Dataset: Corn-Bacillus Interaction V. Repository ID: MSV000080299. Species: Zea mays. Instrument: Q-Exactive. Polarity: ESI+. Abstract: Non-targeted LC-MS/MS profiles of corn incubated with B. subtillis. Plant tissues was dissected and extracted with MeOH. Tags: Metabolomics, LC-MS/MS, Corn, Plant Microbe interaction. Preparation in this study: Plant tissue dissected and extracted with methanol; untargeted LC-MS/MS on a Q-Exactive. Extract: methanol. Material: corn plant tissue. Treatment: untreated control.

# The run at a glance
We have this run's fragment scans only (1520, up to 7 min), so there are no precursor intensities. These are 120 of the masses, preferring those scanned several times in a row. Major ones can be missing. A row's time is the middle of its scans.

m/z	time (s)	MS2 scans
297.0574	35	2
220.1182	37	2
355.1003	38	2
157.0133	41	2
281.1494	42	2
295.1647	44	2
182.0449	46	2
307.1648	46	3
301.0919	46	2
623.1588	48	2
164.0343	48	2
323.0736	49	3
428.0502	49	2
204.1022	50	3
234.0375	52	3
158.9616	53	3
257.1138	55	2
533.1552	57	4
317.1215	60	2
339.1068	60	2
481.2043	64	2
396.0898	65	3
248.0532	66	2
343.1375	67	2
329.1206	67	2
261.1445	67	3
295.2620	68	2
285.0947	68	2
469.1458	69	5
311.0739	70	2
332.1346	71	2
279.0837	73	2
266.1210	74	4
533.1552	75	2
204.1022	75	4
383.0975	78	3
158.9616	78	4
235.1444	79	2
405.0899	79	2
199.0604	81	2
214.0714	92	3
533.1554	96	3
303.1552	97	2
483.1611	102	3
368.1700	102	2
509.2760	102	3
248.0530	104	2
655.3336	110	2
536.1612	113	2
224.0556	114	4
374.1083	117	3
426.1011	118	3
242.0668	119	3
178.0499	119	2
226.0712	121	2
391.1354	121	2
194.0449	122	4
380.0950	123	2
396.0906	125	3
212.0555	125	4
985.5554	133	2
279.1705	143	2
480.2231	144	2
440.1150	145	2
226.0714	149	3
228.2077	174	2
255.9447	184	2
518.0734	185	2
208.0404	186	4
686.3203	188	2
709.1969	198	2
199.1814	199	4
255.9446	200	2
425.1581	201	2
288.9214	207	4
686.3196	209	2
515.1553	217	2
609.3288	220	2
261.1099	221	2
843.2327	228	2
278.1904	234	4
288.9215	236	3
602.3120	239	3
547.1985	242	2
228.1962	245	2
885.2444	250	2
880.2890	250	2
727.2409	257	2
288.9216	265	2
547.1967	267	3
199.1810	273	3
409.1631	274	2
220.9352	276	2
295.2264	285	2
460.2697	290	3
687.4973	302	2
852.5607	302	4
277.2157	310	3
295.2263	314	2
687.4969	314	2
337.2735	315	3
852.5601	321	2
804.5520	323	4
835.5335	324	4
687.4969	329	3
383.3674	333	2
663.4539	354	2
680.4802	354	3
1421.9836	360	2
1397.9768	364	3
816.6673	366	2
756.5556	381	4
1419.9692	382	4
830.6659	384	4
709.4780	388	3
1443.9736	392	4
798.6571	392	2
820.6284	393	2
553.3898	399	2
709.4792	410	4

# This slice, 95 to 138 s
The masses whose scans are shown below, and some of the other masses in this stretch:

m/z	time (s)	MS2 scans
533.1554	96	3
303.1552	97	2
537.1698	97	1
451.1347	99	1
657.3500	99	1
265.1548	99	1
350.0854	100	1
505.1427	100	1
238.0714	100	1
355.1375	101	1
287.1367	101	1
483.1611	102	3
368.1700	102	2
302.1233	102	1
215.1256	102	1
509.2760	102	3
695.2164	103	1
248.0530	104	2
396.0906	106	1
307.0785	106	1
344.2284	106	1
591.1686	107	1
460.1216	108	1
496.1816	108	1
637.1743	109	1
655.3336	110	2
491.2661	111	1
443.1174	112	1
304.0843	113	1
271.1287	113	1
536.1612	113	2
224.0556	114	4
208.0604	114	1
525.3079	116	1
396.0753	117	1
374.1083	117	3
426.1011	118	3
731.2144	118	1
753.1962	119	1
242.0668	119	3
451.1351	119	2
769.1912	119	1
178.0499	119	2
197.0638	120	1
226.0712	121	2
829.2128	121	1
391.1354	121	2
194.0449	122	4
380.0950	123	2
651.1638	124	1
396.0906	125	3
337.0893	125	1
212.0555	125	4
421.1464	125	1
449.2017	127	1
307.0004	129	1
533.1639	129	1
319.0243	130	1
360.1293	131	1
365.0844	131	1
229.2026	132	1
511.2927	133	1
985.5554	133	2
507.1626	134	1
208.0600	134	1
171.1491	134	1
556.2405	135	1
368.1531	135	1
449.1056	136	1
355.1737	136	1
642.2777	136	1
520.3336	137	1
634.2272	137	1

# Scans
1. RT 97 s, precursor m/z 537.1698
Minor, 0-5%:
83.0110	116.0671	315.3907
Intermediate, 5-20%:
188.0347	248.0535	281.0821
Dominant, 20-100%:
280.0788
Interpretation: Best ion formula, uncertain: C22H30N2NaO12+. (p = 0.83)

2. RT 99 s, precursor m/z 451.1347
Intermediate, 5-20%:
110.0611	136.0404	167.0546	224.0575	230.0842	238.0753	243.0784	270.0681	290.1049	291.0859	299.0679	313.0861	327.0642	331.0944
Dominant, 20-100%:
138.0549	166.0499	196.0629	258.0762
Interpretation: [2M+H]+ of C10H11NO5; best candidate, uncertain: HDMBOA, COc1ccc2c(c1)OC(O)C(=O)N2OC. Another ion of the same compound would help confirm this. (p = 0.55)

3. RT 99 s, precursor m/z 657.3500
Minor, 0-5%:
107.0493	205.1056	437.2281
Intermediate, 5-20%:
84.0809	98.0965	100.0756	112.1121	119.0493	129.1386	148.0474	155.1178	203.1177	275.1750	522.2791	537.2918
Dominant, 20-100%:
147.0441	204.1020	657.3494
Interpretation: Best ion formula, uncertain: C34H49N4O9+. (p = 0.74).
Candidates for C34H48N4O9 [M+H]+, with the chance of each:
11% O=C1CC(c2ccc(O)cc2)NCCCNCCCCN(C(=O)C=Cc2ccc(OC3OC(CO)C(O)C(O)C3O)cc2)CCCN1 (in silico)
3% O=C1CC(c2ccc(OC3OC(CO)C(O)C(O)C3O)cc2)NCCCNCCCCN(C(=O)C=Cc2ccc(O)cc2)CCCN1 (in silico)
86% none of these

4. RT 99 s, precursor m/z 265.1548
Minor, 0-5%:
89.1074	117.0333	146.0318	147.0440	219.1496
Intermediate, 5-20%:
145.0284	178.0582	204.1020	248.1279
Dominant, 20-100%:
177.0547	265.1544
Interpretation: Assigned product ions: 177.0547 C10H9O3+, 145.0284 C9H5O2+. [M+H]+, C14H20N2O3, COc1cc(C=CC(=O)NCCCCN)ccc1O, Feruloylputrescine [level 2]. Compound class: Phenylpropanoids and polyketides / Cinnamic acids and derivatives.

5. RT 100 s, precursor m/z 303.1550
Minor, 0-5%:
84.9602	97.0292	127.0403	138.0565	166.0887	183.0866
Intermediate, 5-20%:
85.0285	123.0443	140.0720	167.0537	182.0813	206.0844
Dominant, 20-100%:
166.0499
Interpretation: Likely formula C13H19NO6 ([M+NH4]+, ion C13H23N2O6+). This scan alone may not settle the call. (p = 0.71)

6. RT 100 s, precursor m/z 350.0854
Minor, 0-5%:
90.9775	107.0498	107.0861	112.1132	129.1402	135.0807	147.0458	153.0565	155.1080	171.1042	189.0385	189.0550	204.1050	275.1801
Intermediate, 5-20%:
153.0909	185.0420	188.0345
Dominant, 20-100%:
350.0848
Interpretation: Peaks explained: 189.0550 C11H9O3+, 188.0345 C10H6NO3+, 185.0420 C6H10NaO5+, 153.0909 C9H13O2+. Best ion formula, uncertain: C14H17NNaO8+. (p = 0.51)

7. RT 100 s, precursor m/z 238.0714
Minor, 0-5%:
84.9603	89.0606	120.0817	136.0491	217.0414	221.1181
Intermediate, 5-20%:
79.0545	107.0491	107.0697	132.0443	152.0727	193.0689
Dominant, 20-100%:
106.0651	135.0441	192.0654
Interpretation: Ion formula C11H12NO5+; adduct and structure open. (p = 1.00) Class: Carboxylic acids and derivatives.

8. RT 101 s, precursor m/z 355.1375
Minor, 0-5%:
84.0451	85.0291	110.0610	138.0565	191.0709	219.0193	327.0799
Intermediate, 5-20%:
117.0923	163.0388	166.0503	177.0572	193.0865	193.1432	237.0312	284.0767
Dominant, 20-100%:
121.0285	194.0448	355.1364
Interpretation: Low-mass fragments fit 85.0291 C4H5O2+, 84.0451 C4H6NO+. No formula scored well. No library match.

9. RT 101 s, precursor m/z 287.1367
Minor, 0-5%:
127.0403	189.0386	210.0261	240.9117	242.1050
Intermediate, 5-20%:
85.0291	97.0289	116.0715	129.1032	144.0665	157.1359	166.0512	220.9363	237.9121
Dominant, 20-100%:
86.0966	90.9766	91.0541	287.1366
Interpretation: Comes out with scan 4, and the two masses fit one molecule, C14H20N2O3, as [M+H]+ there and [M+Na]+ here. From this scan alone: [M+Na]+ of C14H20N2O3; best candidate, uncertain: Propacetamol, CCN(CC)CC(=O)Oc1ccc(NC(C)=O)cc1. This scan alone may not settle the call. (p = 0.54).
Candidates for C14H20N2O3 [M+Na]+, with the chance of each:
54% Propacetamol, CCN(CC)CC(=O)Oc1ccc(NC(C)=O)cc1
46% none of these

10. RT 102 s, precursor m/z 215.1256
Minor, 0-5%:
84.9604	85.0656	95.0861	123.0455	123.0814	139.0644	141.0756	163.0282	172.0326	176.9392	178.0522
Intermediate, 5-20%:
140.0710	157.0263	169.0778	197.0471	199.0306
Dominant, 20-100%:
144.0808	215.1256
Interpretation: Best ion formula, uncertain: C9H20NaO4+. Another ion of the same compound would help confirm this.

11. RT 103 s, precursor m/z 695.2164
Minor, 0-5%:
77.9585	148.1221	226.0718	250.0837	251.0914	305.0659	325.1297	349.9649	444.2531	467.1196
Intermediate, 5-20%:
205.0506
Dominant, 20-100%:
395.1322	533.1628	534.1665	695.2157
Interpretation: Likely formula C30H40O17 ([M+Na]+, ion C30H40NaO17+). (p = 0.97)

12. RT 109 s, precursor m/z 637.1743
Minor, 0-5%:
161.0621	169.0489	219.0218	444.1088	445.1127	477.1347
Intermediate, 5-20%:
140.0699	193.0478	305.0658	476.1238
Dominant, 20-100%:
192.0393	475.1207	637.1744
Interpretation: Assigned product ions: 475.1207 C21H24NaO11+, 305.0658 C15H13O7+, 193.0478 C8H10NaO4+. Likely formula C27H34O16 ([M+Na]+, ion C27H34NaO16+). (p = 0.97)

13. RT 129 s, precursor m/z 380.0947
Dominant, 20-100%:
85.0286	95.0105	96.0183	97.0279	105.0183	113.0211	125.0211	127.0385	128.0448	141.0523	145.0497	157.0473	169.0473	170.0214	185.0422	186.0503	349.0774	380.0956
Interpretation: Assigned product ions: 169.0473 C6H10NaO4+, 157.0473 C5H10NaO4+, 141.0523 C5H10NaO3+, 127.0385 C6H7O3+, 113.0211 C3H6NaO3+, 85.0286 C4H5O2+. Likely formula C15H19NO9 ([M+Na]+, ion C15H19NNaO9+). (p = 0.78).
Candidates for C15H19NO9 [M+Na]+, with the chance of each:
44% CON1C(=O)C(OC2OC(CO)C(O)C(O)C2O)Oc2ccccc21
3% COc1ccc2c(c1)OC(C1(O)COC(CO)C(O)C1O)C(=O)N2O
53% none of these

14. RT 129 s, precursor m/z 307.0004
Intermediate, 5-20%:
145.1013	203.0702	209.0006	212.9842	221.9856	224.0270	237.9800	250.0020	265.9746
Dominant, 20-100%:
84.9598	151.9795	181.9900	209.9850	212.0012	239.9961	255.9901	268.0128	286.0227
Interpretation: Likely iron adduct ion: FeC11H11N2O5+. (p = 0.84)

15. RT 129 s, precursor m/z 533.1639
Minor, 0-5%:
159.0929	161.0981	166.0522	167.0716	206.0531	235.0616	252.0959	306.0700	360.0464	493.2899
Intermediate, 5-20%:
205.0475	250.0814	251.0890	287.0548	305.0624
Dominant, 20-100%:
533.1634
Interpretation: Assigned ions: 287.0548 C15H11O6+, 205.0475 C9H10NaO4+. Likely formula C24H30O12 ([M+Na]+, ion C24H30NaO12+). (p = 0.85)

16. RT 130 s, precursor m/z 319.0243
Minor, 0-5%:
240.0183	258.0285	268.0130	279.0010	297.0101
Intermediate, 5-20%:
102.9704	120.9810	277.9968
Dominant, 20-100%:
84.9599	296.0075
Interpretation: Likely calcium adduct ion: CaC12H11N2O6+. (p = 0.58)

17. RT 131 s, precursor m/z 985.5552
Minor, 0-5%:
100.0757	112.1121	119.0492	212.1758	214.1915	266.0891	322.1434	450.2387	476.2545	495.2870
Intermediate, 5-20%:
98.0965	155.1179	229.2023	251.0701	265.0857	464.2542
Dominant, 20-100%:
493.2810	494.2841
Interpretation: Best ion formula, uncertain: C56H73N8O8+. (p = 0.62)

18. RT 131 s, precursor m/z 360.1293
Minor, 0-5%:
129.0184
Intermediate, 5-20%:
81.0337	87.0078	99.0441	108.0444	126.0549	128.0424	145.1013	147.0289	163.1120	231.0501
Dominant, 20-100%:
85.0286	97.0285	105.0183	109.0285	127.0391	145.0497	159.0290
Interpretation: Likely O=C(O)CC(=O)OCC1OC(Oc2ccccc2)C(O)C(O)C1O or a close isomer (C15H18O9, [M+NH4]+). (p = 0.72)

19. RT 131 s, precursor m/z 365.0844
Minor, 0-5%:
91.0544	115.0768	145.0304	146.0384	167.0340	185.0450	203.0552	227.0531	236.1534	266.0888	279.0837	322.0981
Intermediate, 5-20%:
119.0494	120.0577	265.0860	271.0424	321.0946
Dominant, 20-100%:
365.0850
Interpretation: Elutes with scan 18, and the two masses fit one molecule, C15H18O9, as [M+NH4]+ there and [M+Na]+ here. So this ion is probably C15H18NaO9+.

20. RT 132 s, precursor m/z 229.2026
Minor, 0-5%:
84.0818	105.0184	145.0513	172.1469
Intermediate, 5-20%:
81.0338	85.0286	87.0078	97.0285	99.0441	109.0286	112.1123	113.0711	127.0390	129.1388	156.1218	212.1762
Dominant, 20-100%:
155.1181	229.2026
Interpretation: Losses from the precursor: NH3 to 212.1762. Likely formula C11H24N4O ([M+H]+, ion C11H25N4O+). This scan alone may not settle the call. (p = 0.85).
Candidates for C11H24N4O [M+H]+, with the chance of each:
12% N-(3-aminopropyl)-N'-(3-isocyanatopropyl)butane-1,4-diamine, NCCCNCCCCNCCCN=C=O
10% NCCCNCCCCN1CCCNC1=O (in silico)
78% none of these

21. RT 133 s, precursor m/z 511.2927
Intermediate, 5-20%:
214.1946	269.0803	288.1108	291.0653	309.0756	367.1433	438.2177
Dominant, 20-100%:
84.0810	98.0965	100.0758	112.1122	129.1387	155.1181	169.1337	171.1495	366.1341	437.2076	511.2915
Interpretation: Best ion formula, uncertain: C28H39N4O5+. Another ion of the same compound would help confirm this. (p = 0.85)

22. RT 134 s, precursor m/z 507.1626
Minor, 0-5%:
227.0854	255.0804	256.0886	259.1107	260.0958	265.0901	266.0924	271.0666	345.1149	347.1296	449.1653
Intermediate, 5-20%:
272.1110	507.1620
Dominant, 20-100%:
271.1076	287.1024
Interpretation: Formula candidates: C24H31N2O6S2+ 0.09. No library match.

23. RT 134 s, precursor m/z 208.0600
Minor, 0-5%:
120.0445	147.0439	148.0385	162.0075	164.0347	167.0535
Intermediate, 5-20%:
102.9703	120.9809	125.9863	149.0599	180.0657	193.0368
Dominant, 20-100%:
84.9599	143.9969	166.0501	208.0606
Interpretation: Likely calcium adduct ion: CaC4H14N3O4+. (p = 0.65)

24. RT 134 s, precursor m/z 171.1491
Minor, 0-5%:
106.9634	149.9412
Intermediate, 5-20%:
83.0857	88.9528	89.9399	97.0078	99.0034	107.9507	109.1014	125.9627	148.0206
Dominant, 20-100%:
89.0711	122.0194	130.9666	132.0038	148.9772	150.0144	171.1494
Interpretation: Best ion formula, uncertain: C9H19N2O+. Another ion of the same compound would help confirm this. Some main peaks are unassigned, so the spectrum may be mixed.

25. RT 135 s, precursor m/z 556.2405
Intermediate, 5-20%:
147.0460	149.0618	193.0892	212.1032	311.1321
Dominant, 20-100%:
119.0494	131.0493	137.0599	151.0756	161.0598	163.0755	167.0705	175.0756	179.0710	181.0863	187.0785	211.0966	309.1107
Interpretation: Tentatively COc1cc(C(OC2OC(CO)C(O)C(O)C2O)C(CO)Oc2ccc(C=CCO)cc2OC)ccc1O or a related isomer (C26H34O12, [M+NH4]+). This scan alone may not settle the call. (p = 0.51)

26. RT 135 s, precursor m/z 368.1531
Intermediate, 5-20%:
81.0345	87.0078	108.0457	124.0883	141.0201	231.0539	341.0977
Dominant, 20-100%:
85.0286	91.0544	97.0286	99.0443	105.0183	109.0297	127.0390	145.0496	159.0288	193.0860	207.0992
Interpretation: Likely formula C14H22O10 ([M+NH4]+, ion C14H26NO10+). (p = 0.86)

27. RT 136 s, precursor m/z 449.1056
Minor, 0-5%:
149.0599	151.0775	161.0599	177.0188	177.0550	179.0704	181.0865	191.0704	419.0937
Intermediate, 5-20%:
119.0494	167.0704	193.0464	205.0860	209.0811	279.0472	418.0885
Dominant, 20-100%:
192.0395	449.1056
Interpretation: Losses from the precursor: CH2O to 419.0937. Formula candidates: C17H25N2O8S2+ 0.53. Top candidate: [M+H]+ of C17H24N2O8S2. Under C17H25N2O8S2+: assigned ions: 279.0472 C9H15N2O4S2+, 209.0811 C11H13O4+, 205.0860 C12H13O3+. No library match.

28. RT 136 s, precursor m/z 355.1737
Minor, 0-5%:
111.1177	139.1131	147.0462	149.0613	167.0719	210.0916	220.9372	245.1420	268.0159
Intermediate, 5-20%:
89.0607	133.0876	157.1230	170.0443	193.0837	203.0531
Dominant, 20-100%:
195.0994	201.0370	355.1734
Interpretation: Fragment formulas: 201.0370 C6H10NaO6+, 195.0994 C9H16NaO3+. Best ion formula, uncertain: C16H28NaO7+. (p = 0.51)

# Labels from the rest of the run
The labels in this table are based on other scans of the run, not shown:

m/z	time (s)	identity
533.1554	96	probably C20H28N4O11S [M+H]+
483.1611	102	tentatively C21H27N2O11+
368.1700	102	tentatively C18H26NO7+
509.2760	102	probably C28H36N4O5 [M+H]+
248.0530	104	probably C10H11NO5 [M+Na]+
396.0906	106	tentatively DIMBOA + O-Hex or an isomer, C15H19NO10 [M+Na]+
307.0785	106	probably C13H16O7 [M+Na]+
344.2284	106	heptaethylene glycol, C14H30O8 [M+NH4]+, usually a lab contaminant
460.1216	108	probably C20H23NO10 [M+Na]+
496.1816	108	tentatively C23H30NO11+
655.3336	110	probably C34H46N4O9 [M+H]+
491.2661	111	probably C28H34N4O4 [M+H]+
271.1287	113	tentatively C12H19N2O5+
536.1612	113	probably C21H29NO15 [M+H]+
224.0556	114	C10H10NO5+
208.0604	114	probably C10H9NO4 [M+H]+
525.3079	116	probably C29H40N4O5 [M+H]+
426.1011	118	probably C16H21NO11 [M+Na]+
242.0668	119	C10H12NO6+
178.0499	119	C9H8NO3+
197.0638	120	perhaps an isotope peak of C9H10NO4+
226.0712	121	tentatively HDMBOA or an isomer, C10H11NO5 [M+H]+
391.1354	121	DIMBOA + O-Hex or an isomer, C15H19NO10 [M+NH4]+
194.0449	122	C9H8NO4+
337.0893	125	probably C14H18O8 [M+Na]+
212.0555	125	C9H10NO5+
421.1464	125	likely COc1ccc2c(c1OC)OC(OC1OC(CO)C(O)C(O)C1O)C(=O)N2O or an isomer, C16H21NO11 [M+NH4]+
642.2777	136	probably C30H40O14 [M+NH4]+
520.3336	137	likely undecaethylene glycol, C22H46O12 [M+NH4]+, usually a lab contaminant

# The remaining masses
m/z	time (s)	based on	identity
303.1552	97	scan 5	probably C13H19NO6 [M+NH4]+
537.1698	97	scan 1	tentatively C22H30N2NaO12+
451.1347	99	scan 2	tentatively HDMBOA, C10H11NO5 [2M+H]+
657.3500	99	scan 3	tentatively C34H49N4O9+
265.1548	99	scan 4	putatively Feruloylputrescine, C14H20N2O3 [M+H]+
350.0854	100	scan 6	tentatively C14H17NNaO8+
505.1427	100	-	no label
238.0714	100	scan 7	C11H12NO5+
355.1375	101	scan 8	no label
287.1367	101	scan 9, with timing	tentatively Propacetamol, C14H20N2O3 [M+Na]+, though it may just be [M+Na]+ of the molecule that gives 265.1548 (putatively Feruloylputrescine)
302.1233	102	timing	probably [M+NH4]+ of the molecule that gives 307.0785 (C13H16O7)
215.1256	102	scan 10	tentatively C9H20NaO4+
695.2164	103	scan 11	probably C30H40O17 [M+Na]+
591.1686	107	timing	probably [2M+Na]+ of the molecule that gives 307.0785 (C13H16O7)
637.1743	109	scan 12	probably C27H34O16 [M+Na]+
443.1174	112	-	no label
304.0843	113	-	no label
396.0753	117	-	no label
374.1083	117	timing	probably [M+H]+ of the molecule that gives 391.1354 (DIMBOA + O-Hex or an isomer)
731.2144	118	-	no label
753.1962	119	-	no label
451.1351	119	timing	probably [2M+H]+ of the molecule that gives 226.0712 (tentatively HDMBOA or an isomer)
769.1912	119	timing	probably [2M+Na]+ of the molecule that gives 391.1354 (DIMBOA + O-Hex or an isomer)
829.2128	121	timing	probably [2M+Na]+ of the molecule that gives 421.1464 (C16H21NO11)
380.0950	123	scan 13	probably C15H19NO9 [M+Na]+
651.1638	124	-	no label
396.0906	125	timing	probably [M+Na]+ of the molecule that gives 391.1354 (DIMBOA + O-Hex or an isomer)
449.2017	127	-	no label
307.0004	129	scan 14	probably an iron adduct ion
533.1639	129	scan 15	probably C24H30O12 [M+Na]+
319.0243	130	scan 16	probably a calcium adduct ion
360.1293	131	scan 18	likely O=C(O)CC(=O)OCC1OC(Oc2ccccc2)C(O)C(O)C1O or an isomer, C15H18O9 [M+NH4]+
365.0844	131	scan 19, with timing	probably [M+Na]+ of the molecule that gives 360.1293 (likely O=C(O)CC(=O)OCC1OC(Oc2ccccc2)C(O)C(O)C1O or an isomer)
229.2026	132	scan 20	probably C11H24N4O [M+H]+
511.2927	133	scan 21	tentatively C28H39N4O5+
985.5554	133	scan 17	tentatively C56H73N8O8+
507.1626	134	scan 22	no label
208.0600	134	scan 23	probably a calcium adduct ion
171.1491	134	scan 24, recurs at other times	tentatively C9H19N2O+ (the spectrum may be mixed) (perhaps background, or a peak's tail)
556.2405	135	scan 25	tentatively COc1cc(C(OC2OC(CO)C(O)C(O)C2O)C(CO)Oc2ccc(C=CCO)cc2OC)ccc1O or an isomer, C26H34O12 [M+NH4]+
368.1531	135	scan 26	probably C14H22O10 [M+NH4]+
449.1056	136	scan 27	no label
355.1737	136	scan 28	tentatively C16H28NaO7+
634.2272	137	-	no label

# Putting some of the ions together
- At 106 s, 3 masses probably come from one molecule, C13H16O7: 307.0785 [M+Na]+, 302.1233 [M+NH4]+ and 591.1686 [2M+Na]+.
- At 121 s, 2 masses probably come from one molecule, tentatively HDMBOA or an isomer (C10H11NO5): 226.0712 [M+H]+ and 451.1351 [2M+H]+.
- At 121 s, 4 masses probably come from one molecule, DIMBOA + O-Hex or an isomer (C15H19NO10): 391.1354 [M+NH4]+, 374.1083 [M+H]+, 396.0906 [M+Na]+ and 769.1912 [2M+Na]+.
- At 125 s, 2 masses probably come from one molecule, likely COc1ccc2c(c1OC)OC(OC1OC(CO)C(O)C(O)C1O)C(=O)N2O or an isomer (C16H21NO11): 421.1464 [M+NH4]+ and 829.2128 [2M+Na]+.
- At 131 s, 2 masses probably come from one molecule, likely O=C(O)CC(=O)OCC1OC(Oc2ccccc2)C(O)C(O)C1O or an isomer (C15H18O9): 360.1293 [M+NH4]+ and 365.0844 [M+Na]+.